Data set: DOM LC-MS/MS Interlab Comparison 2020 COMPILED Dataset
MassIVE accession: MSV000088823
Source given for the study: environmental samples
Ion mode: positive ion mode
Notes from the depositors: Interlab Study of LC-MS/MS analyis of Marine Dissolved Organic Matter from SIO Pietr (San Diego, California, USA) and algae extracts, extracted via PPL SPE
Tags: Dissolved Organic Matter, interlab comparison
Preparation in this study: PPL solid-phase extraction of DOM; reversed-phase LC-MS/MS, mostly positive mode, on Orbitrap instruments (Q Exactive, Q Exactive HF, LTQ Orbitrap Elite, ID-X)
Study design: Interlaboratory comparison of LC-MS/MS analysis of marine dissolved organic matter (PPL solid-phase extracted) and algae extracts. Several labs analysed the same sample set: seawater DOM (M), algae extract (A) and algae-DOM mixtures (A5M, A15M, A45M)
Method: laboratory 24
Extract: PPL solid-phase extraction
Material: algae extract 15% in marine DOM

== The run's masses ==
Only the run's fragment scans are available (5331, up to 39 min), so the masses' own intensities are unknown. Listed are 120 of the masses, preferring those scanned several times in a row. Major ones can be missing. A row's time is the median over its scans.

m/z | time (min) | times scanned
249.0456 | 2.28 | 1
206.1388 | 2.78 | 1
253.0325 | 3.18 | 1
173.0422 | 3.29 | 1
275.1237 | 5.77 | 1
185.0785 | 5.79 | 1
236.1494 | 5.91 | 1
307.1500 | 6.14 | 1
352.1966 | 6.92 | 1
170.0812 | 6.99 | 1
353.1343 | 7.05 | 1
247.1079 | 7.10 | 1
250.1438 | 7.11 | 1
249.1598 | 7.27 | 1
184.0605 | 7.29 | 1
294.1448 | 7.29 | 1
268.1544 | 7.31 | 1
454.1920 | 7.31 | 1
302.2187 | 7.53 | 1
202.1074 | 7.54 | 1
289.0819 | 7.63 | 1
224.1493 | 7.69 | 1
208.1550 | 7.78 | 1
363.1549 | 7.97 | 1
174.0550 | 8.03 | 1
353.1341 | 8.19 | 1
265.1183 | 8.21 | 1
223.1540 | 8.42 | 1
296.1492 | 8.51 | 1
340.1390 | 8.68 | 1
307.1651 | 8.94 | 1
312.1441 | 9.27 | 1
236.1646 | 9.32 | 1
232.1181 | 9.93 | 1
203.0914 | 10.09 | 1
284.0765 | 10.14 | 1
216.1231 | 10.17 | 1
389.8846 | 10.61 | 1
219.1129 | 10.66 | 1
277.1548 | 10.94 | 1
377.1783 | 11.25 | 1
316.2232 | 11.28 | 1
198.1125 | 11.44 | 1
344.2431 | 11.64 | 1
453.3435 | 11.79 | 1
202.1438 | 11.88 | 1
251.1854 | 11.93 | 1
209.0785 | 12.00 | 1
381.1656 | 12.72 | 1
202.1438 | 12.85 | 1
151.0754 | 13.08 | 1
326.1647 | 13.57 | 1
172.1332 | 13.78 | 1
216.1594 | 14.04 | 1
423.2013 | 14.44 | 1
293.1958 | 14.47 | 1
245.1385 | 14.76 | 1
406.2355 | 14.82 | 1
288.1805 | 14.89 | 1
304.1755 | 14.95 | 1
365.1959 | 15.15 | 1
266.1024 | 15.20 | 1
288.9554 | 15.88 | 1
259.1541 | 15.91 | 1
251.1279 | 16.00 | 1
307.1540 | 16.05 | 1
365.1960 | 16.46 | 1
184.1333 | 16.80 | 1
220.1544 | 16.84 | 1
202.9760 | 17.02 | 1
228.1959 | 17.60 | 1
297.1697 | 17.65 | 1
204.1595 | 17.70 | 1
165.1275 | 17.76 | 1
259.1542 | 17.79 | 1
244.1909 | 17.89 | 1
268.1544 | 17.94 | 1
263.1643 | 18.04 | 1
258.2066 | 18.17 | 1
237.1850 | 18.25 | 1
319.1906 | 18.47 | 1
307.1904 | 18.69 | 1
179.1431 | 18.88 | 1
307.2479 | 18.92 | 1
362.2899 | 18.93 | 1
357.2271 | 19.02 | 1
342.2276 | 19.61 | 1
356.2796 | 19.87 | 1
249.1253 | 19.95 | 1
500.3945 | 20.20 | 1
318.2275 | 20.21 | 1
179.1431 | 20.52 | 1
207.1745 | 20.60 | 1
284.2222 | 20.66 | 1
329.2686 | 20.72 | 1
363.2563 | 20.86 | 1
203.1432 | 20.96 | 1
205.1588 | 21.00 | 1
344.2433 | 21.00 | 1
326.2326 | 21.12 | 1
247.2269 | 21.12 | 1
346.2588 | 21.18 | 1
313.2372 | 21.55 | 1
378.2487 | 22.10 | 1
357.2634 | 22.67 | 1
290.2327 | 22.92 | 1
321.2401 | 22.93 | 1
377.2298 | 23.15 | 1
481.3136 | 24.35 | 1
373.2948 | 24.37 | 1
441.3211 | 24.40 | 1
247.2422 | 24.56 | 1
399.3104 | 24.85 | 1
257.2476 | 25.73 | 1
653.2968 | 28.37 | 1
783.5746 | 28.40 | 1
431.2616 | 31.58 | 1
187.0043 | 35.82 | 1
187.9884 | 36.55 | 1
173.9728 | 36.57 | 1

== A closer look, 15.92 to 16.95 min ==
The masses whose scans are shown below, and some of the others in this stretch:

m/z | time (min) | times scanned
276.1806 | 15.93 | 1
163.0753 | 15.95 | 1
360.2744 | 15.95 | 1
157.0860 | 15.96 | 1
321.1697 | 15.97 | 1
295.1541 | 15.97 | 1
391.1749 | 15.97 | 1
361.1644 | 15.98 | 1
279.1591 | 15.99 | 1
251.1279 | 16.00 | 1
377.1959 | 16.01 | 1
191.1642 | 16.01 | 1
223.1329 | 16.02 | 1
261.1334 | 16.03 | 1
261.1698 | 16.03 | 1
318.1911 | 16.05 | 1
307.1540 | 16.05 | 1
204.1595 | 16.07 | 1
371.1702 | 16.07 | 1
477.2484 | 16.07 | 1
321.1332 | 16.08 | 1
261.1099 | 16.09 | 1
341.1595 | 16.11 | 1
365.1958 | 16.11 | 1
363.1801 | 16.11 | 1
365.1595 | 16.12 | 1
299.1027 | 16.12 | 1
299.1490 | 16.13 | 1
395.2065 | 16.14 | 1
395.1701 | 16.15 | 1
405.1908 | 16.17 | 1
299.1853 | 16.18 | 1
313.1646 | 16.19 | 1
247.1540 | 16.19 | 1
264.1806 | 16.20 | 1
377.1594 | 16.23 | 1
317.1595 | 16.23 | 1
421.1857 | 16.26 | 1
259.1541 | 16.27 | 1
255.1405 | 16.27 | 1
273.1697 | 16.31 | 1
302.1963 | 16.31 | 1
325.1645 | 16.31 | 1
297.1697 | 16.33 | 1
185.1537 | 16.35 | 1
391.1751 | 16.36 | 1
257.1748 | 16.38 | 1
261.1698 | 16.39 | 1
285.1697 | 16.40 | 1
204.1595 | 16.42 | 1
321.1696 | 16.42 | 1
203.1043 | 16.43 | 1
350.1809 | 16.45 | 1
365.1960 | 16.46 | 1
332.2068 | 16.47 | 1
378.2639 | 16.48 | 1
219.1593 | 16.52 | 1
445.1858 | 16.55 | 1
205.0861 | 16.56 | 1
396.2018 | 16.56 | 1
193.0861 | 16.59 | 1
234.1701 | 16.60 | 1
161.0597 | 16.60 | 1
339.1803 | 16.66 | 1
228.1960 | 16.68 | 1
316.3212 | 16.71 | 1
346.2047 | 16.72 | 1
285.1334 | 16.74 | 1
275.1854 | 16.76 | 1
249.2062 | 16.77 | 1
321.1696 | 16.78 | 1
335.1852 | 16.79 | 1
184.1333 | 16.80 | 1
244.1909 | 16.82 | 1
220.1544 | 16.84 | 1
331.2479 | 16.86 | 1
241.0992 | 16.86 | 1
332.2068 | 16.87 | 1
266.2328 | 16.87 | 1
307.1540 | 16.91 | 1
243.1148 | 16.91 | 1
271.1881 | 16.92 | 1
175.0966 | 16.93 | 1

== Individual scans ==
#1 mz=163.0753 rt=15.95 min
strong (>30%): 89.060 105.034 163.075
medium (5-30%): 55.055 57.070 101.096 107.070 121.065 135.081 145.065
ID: Composition C10H11O2+; not identified further. A better scan would help confirm this.
Annotated peaks: 55.055 C4H7+ (C6H4O2 lost) | 105.034 C7H5O+ (C3H6O lost) | 121.065 C8H9O+ (C2H2O lost) | 135.081 C9H11O+ (CO lost) | 145.065 C10H9O+ (H2O lost) | 163.075 C10H11O2+ precursor

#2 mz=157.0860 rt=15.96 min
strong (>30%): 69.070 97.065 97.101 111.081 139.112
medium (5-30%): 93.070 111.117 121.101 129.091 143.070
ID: Likely formula C8H12O3 ([M+H]+, ion C8H13O3+).
Annotated peaks: 69.070 C5H9+ (C3H4O3 lost) | 93.070 C7H9+ (CH2O2 + H2O lost) | 97.065 C6H9O+ (C2H4O2 lost) | 111.081 C7H11O+ (CH2O2 lost) | 129.091 C7H13O2+ (CO lost) | 143.070 C7H11O3+ (CH2 lost)

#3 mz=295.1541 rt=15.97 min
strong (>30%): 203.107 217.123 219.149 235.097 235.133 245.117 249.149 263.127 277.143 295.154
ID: Likely formula C16H22O5 ([M+H]+, ion C16H23O5+).
Annotated peaks: 203.107 C13H15O2+ (C3H8O3 lost) | 217.123 C14H17O2+ (C2H6O3 lost) | 235.097 C13H15O4+ (C3H8O lost) | 235.133 C14H19O3+ (C2H4O2 lost) | 245.117 C15H17O3+ | 249.149 C15H21O3+ (CH2O2 lost) | 263.127 C15H19O4+ (CH4O lost) | 277.143 C16H21O4+ (H2O lost) | 295.154 C16H23O5+ precursor

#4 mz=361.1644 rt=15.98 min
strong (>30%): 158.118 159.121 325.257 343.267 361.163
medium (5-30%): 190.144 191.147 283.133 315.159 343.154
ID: Composition C20H25O6+; not identified further. Possibly formed in the source. Much of the strong signal is not assigned to this ion.

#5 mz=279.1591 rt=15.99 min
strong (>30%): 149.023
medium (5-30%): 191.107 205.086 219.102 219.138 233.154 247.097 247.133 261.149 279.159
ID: [M+H]+ of C16H22O4; probably Dibutyl phthalate, CCCCOC(=O)c1ccccc1C(=O)OCCCC or a near isomer. Class: Benzene and substituted derivatives.
Ranked candidates for C16H22O4 [M+H]+: Dibutyl phthalate, CCCCOC(=O)c1ccccc1C(=O)OCCCC: 45% | Diisobutyl phthalate, CC(C)COC(=O)c1ccccc1C(=O)OCC(C)C: 8% | Octyl hydrogen phthalate, CCCCCCCCOC(=O)c1ccccc1C(=O)O: 5% | di-sec-butyl phthalate, CCC(C)OC(=O)c1ccccc1C(=O)OC(C)CC: 4% | none of these: 38%
Annotated peaks: 149.023 C8H5O3+ (C8H18O lost) | 191.107 C12H15O2+ (C4H8O2 lost) | 205.086 C12H13O3+ (C4H10O lost) | 219.102 C13H15O3+ (C3H8O lost) | 219.138 C14H19O2+ (C2H4O2 lost) | 233.154 C15H21O2+ (CH2O2 lost) | 247.133 C15H19O3+ (CH4O lost) | 261.149 C16H21O3+ (H2O lost) | 279.159 C16H23O4+ precursor

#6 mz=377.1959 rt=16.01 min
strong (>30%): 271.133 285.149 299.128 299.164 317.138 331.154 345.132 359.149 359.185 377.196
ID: Likely formula C21H28O6 ([M+H]+, ion C21H29O6+).
Annotated peaks: 271.133 C17H19O3+ (C4H10O3 lost) | 285.149 C18H21O3+ (C3H8O3 lost) | 299.128 C18H19O4+ | 299.164 C19H23O3+ (C2H6O3 lost) | 331.154 C19H23O5+ (C2H6O lost) | 359.185 C21H27O5+ (H2O lost) | 377.196 C21H29O6+ precursor

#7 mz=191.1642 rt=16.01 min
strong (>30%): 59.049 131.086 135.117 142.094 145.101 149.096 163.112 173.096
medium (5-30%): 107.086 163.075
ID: Composition C10H23O3+; not identified further. A better scan would help confirm this.

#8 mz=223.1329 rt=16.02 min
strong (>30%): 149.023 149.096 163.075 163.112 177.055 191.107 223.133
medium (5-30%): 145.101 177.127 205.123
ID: Composition C13H19O3+; not identified further.
Annotated peaks: 145.101 C11H13+ (C2H6O3 lost) | 149.096 C10H13O+ (C3H6O2 lost) | 163.075 C10H11O2+ (C3H8O lost) | 163.112 C11H15O+ (C2H4O2 lost) | 177.127 C12H17O+ (CH2O2 lost) | 191.107 C12H15O2+ (CH4O lost) | 205.123 C13H17O2+ (H2O lost) | 223.133 C13H19O3+ precursor

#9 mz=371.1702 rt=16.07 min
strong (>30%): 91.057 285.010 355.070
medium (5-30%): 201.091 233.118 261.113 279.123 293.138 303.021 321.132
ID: Reads as siloxane background ion.

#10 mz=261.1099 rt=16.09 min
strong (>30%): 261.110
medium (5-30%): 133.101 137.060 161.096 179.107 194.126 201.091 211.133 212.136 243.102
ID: Likely formula C13H18O4 ([M+Na]+, ion C13H18NaO4+).
Annotated peaks: 133.101 C10H13+ (C3H5NaO4 lost) | 137.060 C8H9O2+ (C5H9NaO2 lost) | 161.096 C11H13O+ (C2H5NaO3 lost) | 179.107 C11H15O2+ (C2H3NaO2 lost) | 201.091 C13H13O2+ | 261.110 C13H18NaO4+ precursor

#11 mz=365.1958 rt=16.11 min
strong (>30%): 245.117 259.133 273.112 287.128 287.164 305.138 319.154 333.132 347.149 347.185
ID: Likely formula C20H28O6 ([M+H]+, ion C20H29O6+).
Annotated peaks: 245.117 C15H17O3+ (C5H12O3 lost) | 259.133 C16H19O3+ (C4H10O3 lost) | 287.128 C17H19O4+ | 287.164 C18H23O3+ (C2H6O3 lost) | 305.138 C17H21O5+ (C3H8O lost) | 319.154 C18H23O5+ (C2H6O lost) | 347.185 C20H27O5+ (H2O lost)

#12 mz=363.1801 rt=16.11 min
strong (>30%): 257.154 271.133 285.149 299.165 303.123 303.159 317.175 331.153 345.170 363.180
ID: Likely formula C20H26O6 ([M+H]+, ion C20H27O6+).
Annotated peaks: 257.154 C17H21O2+ (C3H6O4 lost) | 271.133 C17H19O3+ (C3H8O3 lost) | 285.149 C18H21O3+ (C2H6O3 lost) | 299.165 C19H23O3+ (CH2O2 + H2O lost) | 303.123 C17H19O5+ (C3H8O lost) | 303.159 C18H23O4+ (C2H4O2 lost) | 317.175 C19H25O4+ (CH2O2 lost) | 345.170 C20H25O5+ (H2O lost) | 363.180 C20H27O6+ precursor

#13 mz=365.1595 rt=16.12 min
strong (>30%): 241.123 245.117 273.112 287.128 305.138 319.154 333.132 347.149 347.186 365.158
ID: Likely formula C19H24O7 ([M+H]+, ion C19H25O7+).
Annotated peaks: 241.123 C16H17O2+ (C3H8O5 lost) | 245.117 C15H17O3+ (C4H8O4 lost) | 273.112 C16H17O4+ (C3H8O3 lost) | 287.128 C17H19O4+ (C2H6O3 lost) | 305.138 C17H21O5+ (C2H4O2 lost) | 319.154 C18H23O5+ (CH2O2 lost) | 347.149 C19H23O6+ (H2O lost) | 365.158 C19H25O7+ precursor

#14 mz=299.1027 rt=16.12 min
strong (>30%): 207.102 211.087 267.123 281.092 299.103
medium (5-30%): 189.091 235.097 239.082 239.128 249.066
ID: Likely formula C16H14N2O4 ([M+H]+, ion C16H15N2O4+).
Annotated peaks: 189.091 C12H13O2+ (C4H2N2O2 lost) | 211.087 C13H11N2O+ (C3H4O3 lost) | 239.082 C14H11N2O2+ (C2H4O2 lost) | 249.066 C15H9N2O2+ | 281.092 C16H13N2O3+ (H2O lost) | 299.103 C16H15N2O4+ precursor

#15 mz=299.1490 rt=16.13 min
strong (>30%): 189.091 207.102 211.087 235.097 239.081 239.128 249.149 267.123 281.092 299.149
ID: Likely formula C15H22O6 ([M+H]+, ion C15H23O6+).
Annotated peaks: 189.091 C12H13O2+ | 207.102 C12H15O3+ (C3H8O3 lost) | 235.097 C13H15O4+ | 239.128 C13H19O4+ (C2H4O2 lost) | 267.123 C14H19O5+ (CH4O lost) | 299.149 C15H23O6+ precursor

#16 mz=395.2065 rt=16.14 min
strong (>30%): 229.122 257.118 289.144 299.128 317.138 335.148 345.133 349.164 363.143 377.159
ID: Likely formula C21H30O7 ([M+H]+, ion C21H31O7+).
Annotated peaks: 229.122 C15H17O2+ (C6H14O5 lost) | 289.144 C17H21O4+ (C4H10O3 lost) | 299.128 C18H19O4+ | 317.138 C18H21O5+ | 349.164 C19H25O6+ (C2H6O lost)

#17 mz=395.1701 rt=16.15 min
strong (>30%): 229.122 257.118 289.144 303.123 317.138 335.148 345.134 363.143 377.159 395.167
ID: Precursor loses H2O to 377.159, CH4O to 363.143, C2H4O2 to 335.148.

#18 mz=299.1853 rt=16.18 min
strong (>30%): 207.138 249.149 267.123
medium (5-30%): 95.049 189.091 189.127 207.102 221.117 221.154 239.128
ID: Likely formula C16H26O5 ([M+H]+, ion C16H27O5+).
Annotated peaks: 95.049 C6H7O+ | 189.127 C13H17O+ | 207.138 C13H19O2+ (C3H8O3 lost) | 221.117 C13H17O3+ | 221.154 C14H21O2+ (C2H6O3 lost) | 239.128 C13H19O4+ (C3H8O lost) | 249.149 C15H21O3+

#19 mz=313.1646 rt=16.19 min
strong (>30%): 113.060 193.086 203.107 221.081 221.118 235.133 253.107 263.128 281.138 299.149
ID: Likely formula C16H24O6 ([M+H]+, ion C16H25O6+).
Annotated peaks: 113.060 C6H9O2+ | 193.086 C11H13O3+ (C5H12O3 lost) | 203.107 C13H15O2+ | 221.118 C13H17O3+ (C3H8O3 lost) | 235.133 C14H19O3+ (C2H6O3 lost) | 253.107 C13H17O5+ (C3H8O lost) | 263.128 C15H19O4+ | 281.138 C15H21O5+ (CH4O lost) | 299.149 C15H23O6+ (CH2 lost)

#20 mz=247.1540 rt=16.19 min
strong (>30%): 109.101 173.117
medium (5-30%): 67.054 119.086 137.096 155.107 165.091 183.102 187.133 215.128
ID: [M+H]+ of C12H22O5; a weak lead is dimethyl 2-hydroxydecanedioate, COC(=O)CCCCCCCC(O)C(=O)OC or something close to it.
Ranked candidates for C12H22O5 [M+H]+: dimethyl 2-hydroxydecanedioate, COC(=O)CCCCCCCC(O)C(=O)OC: 35% | none of these: 65%
Annotated peaks: 67.054 C5H7+ (C7H16O5 lost) | 109.101 C8H13+ (C4H10O5 lost) | 119.086 C9H11+ | 137.096 C9H13O+ | 155.107 C9H15O2+ (C3H8O3 lost) | 165.091 C10H13O2+ | 173.117 C9H17O3+ (C3H6O2 lost) | 183.102 C10H15O3+ | 187.133 C10H19O3+ (C2H4O2 lost) | 215.128 C11H19O4+ (CH4O lost)

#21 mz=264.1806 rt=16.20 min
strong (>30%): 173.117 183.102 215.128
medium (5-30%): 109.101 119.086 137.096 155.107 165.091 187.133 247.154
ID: Elutes with scan 20, and together they fit one molecule, C12H22O5, as [M+H]+ there and [M+NH4]+ here. The ion is then C12H26NO5+.
Ranked candidates for C12H22O5 [M+NH4]+: dimethyl 2-hydroxydecanedioate, COC(=O)CCCCCCCC(O)C(=O)OC: 45% | dimethyl 2-methoxynonanedioate, COC(=O)CCCCCCC(OC)C(=O)OC: 4% | none of these: 51%
Annotated peaks: 109.101 C8H13+ | 119.086 C9H11+ | 137.096 C9H13O+ | 155.107 C9H15O2+ | 165.091 C10H13O2+ | 173.117 C9H17O3+ (C3H9NO2 lost) | 183.102 C10H15O3+ | 187.133 C10H19O3+ (C2H7NO2 lost) | 215.128 C11H19O4+ | 247.154 C12H23O5+ (NH3 lost)

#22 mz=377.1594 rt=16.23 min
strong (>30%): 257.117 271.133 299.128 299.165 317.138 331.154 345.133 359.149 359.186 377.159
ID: Composition C20H25O7+; not identified further.
Annotated peaks: 257.117 C16H17O3+ (C4H8O4 lost) | 271.133 C17H19O3+ (C3H6O4 lost) | 299.128 C18H19O4+ (C2H6O3 lost) | 299.165 C19H23O3+ (CH2O4 lost) | 317.138 C18H21O5+ (C2H4O2 lost) | 331.154 C19H23O5+ (CH2O2 lost) | 345.133 C19H21O6+ (CH4O lost) | 359.149 C20H23O6+ (H2O lost) | 377.159 C20H25O7+ precursor

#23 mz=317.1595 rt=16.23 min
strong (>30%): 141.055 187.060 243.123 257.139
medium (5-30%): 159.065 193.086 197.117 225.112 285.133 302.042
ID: Likely formula C15H24O7 ([M+H]+, ion C15H25O7+).
Annotated peaks: 141.055 C7H9O3+ (C8H16O4 lost) | 159.065 C7H11O4+ (C8H14O3 lost) | 187.060 C8H11O5+ (C7H14O2 lost) | 197.117 C11H17O3+ (C4H8O4 lost) | 225.112 C12H17O4+ (C3H8O3 lost) | 243.123 C12H19O5+ (C3H6O2 lost) | 257.139 C13H21O5+ (C2H4O2 lost) | 285.133 C14H21O6+ (CH4O lost)

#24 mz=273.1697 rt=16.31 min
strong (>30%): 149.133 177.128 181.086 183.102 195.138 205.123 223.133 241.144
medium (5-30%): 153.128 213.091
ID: Likely formula C14H24O5 ([M+H]+, ion C14H25O5+).
Annotated peaks: 149.133 C11H17+ (C3H8O5 lost) | 153.128 C10H17O+ (C4H8O4 lost) | 177.128 C12H17O+ | 183.102 C10H15O3+ (C4H10O2 lost) | 195.138 C12H19O2+ (C2H6O3 lost) | 205.123 C13H17O2+ | 223.133 C13H19O3+ | 241.144 C13H21O4+ (CH4O lost)

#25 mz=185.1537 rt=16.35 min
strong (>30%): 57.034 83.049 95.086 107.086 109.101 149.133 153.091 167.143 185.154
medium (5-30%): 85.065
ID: Likely formula C11H20O2 ([M+H]+, ion C11H21O2+).
Annotated peaks: 57.034 C3H5O+ (C8H16O lost) | 83.049 C5H7O+ (C6H14O lost) | 85.065 C5H9O+ (C6H12O lost) | 95.086 C7H11+ (C4H10O2 lost) | 107.086 C8H11+ | 109.101 C8H13+ (C3H8O2 lost) | 149.133 C11H17+ (2 H2O lost) | 167.143 C11H19O+ (H2O lost) | 185.154 C11H21O2+ precursor

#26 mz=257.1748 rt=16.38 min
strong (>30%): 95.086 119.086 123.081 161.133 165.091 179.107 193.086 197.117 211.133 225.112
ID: Best ion formula, uncertain: C14H25O4+.
Annotated peaks: 95.086 C7H11+ (C7H14O4 lost) | 119.086 C9H11+ | 123.081 C8H11O+ (C6H14O3 lost) | 161.133 C12H17+ | 179.107 C11H15O2+ | 197.117 C11H17O3+ (C3H8O lost) | 211.133 C12H19O3+ (C2H6O lost)

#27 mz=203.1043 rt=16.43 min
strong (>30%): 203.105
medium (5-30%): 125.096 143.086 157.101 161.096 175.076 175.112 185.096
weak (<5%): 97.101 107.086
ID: Composition C11H16NaO2+; not identified further. Another ion of the same compound would help confirm this.
Annotated peaks: 97.101 C7H13+ (C4H3NaO2 lost) | 107.086 C8H11+ (C3H5NaO2 lost) | 125.096 C8H13O+ (C3H3NaO lost) | 143.086 C11H11+ | 161.096 C11H13O+ | 203.105 C11H16NaO2+ precursor

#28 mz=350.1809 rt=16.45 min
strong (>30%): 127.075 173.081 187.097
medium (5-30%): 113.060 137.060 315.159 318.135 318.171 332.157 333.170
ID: Fragments with one fitting formula: 173.081 C8H13O4+, 137.060 C8H9O2+, 127.075 C7H11O2+, 113.060 C6H9O2+. Ranked ion formulas (unconfirmed): C15H28NO8+ 0.19.

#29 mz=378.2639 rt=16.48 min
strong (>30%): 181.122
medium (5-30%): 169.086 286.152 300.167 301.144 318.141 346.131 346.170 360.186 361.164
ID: Composition C22H36NO4+; not identified further.
Annotated peaks: 169.086 C9H13O3+ | 181.122 C11H17O2+ (C11H19NO2 lost)

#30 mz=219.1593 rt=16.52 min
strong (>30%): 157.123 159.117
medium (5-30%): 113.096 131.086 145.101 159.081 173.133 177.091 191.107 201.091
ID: [M+H]+ of C11H22O4, probably 2-(2-hydroxyethoxy)ethyl heptanoate, CCCCCCC(=O)OCCOCCO. Class: Fatty Acyls.
Ranked candidates for C11H22O4 [M+H]+: 2-(2-hydroxyethoxy)ethyl heptanoate, CCCCCCC(=O)OCCOCCO: 71% | none of these: 29%
Annotated peaks: 113.096 C7H13O+ from *C(=O)CCCCCC | 131.086 C10H11+ | 157.123 C9H17O2+ from *CCOC(=O)CCCCCC

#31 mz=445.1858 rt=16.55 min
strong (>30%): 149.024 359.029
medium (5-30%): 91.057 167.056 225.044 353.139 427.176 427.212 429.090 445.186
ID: Composition C24H29O8+; not identified further.
Ranked candidates for C12H14O4 [2M+H]+: Monobutyl phthalate, CCCCOC(=O)c1ccccc1C(=O)O: 8% | Diethyl phthalate, CCOC(=O)c1ccccc1C(=O)OCC: 3% | none of these: 89%
Annotated peaks: 149.024 C8H5O3+ | 167.056 C5H11O6+ | 353.139 C21H21O5+ (C3H8O3 lost) | 427.176 C24H27O7+ (H2O lost) | 445.186 C24H29O8+ precursor

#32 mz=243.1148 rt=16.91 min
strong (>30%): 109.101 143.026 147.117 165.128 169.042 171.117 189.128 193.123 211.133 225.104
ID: Composition C13H20ClO2+; not identified further.
Annotated peaks: 109.101 C8H13+ (C5H7ClO2 lost) | 143.026 C7H8ClO+ (C6H12O lost) | 147.117 C11H15+ (C2H5ClO2 lost) | 165.128 C11H17O+ (C2H3ClO lost) | 169.042 C9H10ClO+ (C4H10O lost) | 171.117 C13H15+ | 189.128 C13H17O+ | 193.123 C12H17O2+ (CH3Cl lost) | 225.104 C13H18ClO+ (H2O lost)

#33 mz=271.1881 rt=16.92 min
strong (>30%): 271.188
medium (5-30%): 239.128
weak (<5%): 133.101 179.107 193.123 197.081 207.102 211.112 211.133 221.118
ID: Best ion formula, uncertain: C13H28NaO4+. Another ion of the same compound would help confirm this.

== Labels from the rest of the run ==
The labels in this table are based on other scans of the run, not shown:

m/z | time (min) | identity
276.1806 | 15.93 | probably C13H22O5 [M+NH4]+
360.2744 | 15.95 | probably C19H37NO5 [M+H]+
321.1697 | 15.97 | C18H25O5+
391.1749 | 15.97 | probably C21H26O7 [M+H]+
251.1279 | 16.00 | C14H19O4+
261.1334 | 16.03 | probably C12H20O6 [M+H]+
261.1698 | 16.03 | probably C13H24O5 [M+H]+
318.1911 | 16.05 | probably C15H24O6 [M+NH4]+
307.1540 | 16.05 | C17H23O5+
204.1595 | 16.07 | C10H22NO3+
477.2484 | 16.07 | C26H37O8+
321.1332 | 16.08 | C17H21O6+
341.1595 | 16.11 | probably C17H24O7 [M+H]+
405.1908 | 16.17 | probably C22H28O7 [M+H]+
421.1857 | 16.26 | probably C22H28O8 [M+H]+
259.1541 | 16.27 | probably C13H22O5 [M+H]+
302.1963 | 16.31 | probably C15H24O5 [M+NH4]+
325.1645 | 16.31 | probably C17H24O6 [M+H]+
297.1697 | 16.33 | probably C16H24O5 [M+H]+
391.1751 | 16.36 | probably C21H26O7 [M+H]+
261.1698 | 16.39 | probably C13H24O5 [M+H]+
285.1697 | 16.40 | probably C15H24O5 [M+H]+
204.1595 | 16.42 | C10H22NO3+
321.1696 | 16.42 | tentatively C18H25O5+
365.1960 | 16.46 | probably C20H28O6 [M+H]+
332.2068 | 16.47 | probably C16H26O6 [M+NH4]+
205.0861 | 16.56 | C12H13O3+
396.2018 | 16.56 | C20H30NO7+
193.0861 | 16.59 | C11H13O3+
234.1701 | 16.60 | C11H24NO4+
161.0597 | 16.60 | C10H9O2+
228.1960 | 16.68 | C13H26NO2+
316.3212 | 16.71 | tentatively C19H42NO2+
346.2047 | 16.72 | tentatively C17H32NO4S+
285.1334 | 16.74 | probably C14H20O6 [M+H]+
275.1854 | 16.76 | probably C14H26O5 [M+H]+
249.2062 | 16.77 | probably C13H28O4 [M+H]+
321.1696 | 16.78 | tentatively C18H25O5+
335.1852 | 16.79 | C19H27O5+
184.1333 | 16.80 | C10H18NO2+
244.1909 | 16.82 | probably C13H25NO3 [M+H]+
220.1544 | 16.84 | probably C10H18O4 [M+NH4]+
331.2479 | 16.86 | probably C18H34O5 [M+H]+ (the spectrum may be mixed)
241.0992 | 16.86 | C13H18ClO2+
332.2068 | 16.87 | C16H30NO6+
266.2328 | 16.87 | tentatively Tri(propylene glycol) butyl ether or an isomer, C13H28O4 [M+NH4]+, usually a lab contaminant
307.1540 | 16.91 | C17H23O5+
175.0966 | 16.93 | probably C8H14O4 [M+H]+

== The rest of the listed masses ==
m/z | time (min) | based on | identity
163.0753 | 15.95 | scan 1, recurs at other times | probably C10H11O2+ (perhaps background, or a peak's tail)
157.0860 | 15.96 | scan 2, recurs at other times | probably C8H12O3 [M+H]+ (perhaps background, or a peak's tail)
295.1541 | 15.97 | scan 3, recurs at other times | probably C16H22O5 [M+H]+ (perhaps background, or a peak's tail)
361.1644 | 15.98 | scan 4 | probably C20H25O6+ (the spectrum may be mixed)
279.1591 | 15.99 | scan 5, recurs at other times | likely Dibutyl phthalate or an isomer, C16H22O4 [M+H]+, usually a lab contaminant (perhaps background, or a peak's tail)
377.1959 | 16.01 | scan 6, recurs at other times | probably C21H28O6 [M+H]+ (perhaps background, or a peak's tail)
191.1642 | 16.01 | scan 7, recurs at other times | probably C10H23O3+ (perhaps background, or a peak's tail)
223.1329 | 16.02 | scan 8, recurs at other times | C13H19O3+ (perhaps background, or a peak's tail)
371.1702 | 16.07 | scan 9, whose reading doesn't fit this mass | unassigned
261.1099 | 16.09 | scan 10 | probably C13H18O4 [M+Na]+
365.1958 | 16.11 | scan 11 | probably C20H28O6 [M+H]+
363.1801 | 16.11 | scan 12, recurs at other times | probably C20H26O6 [M+H]+ (perhaps background, or a peak's tail)
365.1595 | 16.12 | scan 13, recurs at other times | probably C19H24O7 [M+H]+ (perhaps background, or a peak's tail)
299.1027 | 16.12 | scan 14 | probably C16H14N2O4 [M+H]+
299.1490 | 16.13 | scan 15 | probably C15H22O6 [M+H]+
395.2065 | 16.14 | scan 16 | probably C21H30O7 [M+H]+
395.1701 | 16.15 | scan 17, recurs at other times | unassigned (perhaps background, or a peak's tail)
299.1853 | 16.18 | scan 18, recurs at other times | probably C16H26O5 [M+H]+ (perhaps background, or a peak's tail)
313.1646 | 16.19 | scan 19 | probably C16H24O6 [M+H]+
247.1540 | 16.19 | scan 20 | tentatively dimethyl 2-hydroxydecanedioate or an isomer, C12H22O5 [M+H]+
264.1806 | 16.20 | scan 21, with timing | probably [M+NH4]+ of the molecule that gives 247.1540 (tentatively dimethyl 2-hydroxydecanedioate or an isomer)
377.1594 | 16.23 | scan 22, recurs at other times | C20H25O7+ (perhaps background, or a peak's tail)
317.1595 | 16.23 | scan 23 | probably C15H24O7 [M+H]+
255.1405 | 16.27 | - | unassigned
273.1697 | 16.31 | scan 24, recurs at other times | probably C14H24O5 [M+H]+ (perhaps background, or a peak's tail)
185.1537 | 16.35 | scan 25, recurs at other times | probably C11H20O2 [M+H]+ (perhaps background, or a peak's tail)
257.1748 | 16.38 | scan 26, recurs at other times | tentatively C14H25O4+ (perhaps background, or a peak's tail)
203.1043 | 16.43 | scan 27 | probably C11H16NaO2+
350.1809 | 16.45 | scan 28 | unassigned
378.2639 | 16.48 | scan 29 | C22H36NO4+
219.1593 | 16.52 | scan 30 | likely 2-(2-hydroxyethoxy)ethyl heptanoate, C11H22O4 [M+H]+, usually a lab contaminant
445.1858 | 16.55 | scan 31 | C24H29O8+
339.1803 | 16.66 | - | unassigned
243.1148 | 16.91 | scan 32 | C13H20ClO2+
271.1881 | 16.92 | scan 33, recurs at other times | tentatively C13H28NaO4+ (perhaps background, or a peak's tail)

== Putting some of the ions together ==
- At 16.19 min, 2 masses probably come from one molecule, tentatively dimethyl 2-hydroxydecanedioate or an isomer (C12H22O5): 247.1540 [M+H]+ and 264.1806 [M+NH4]+.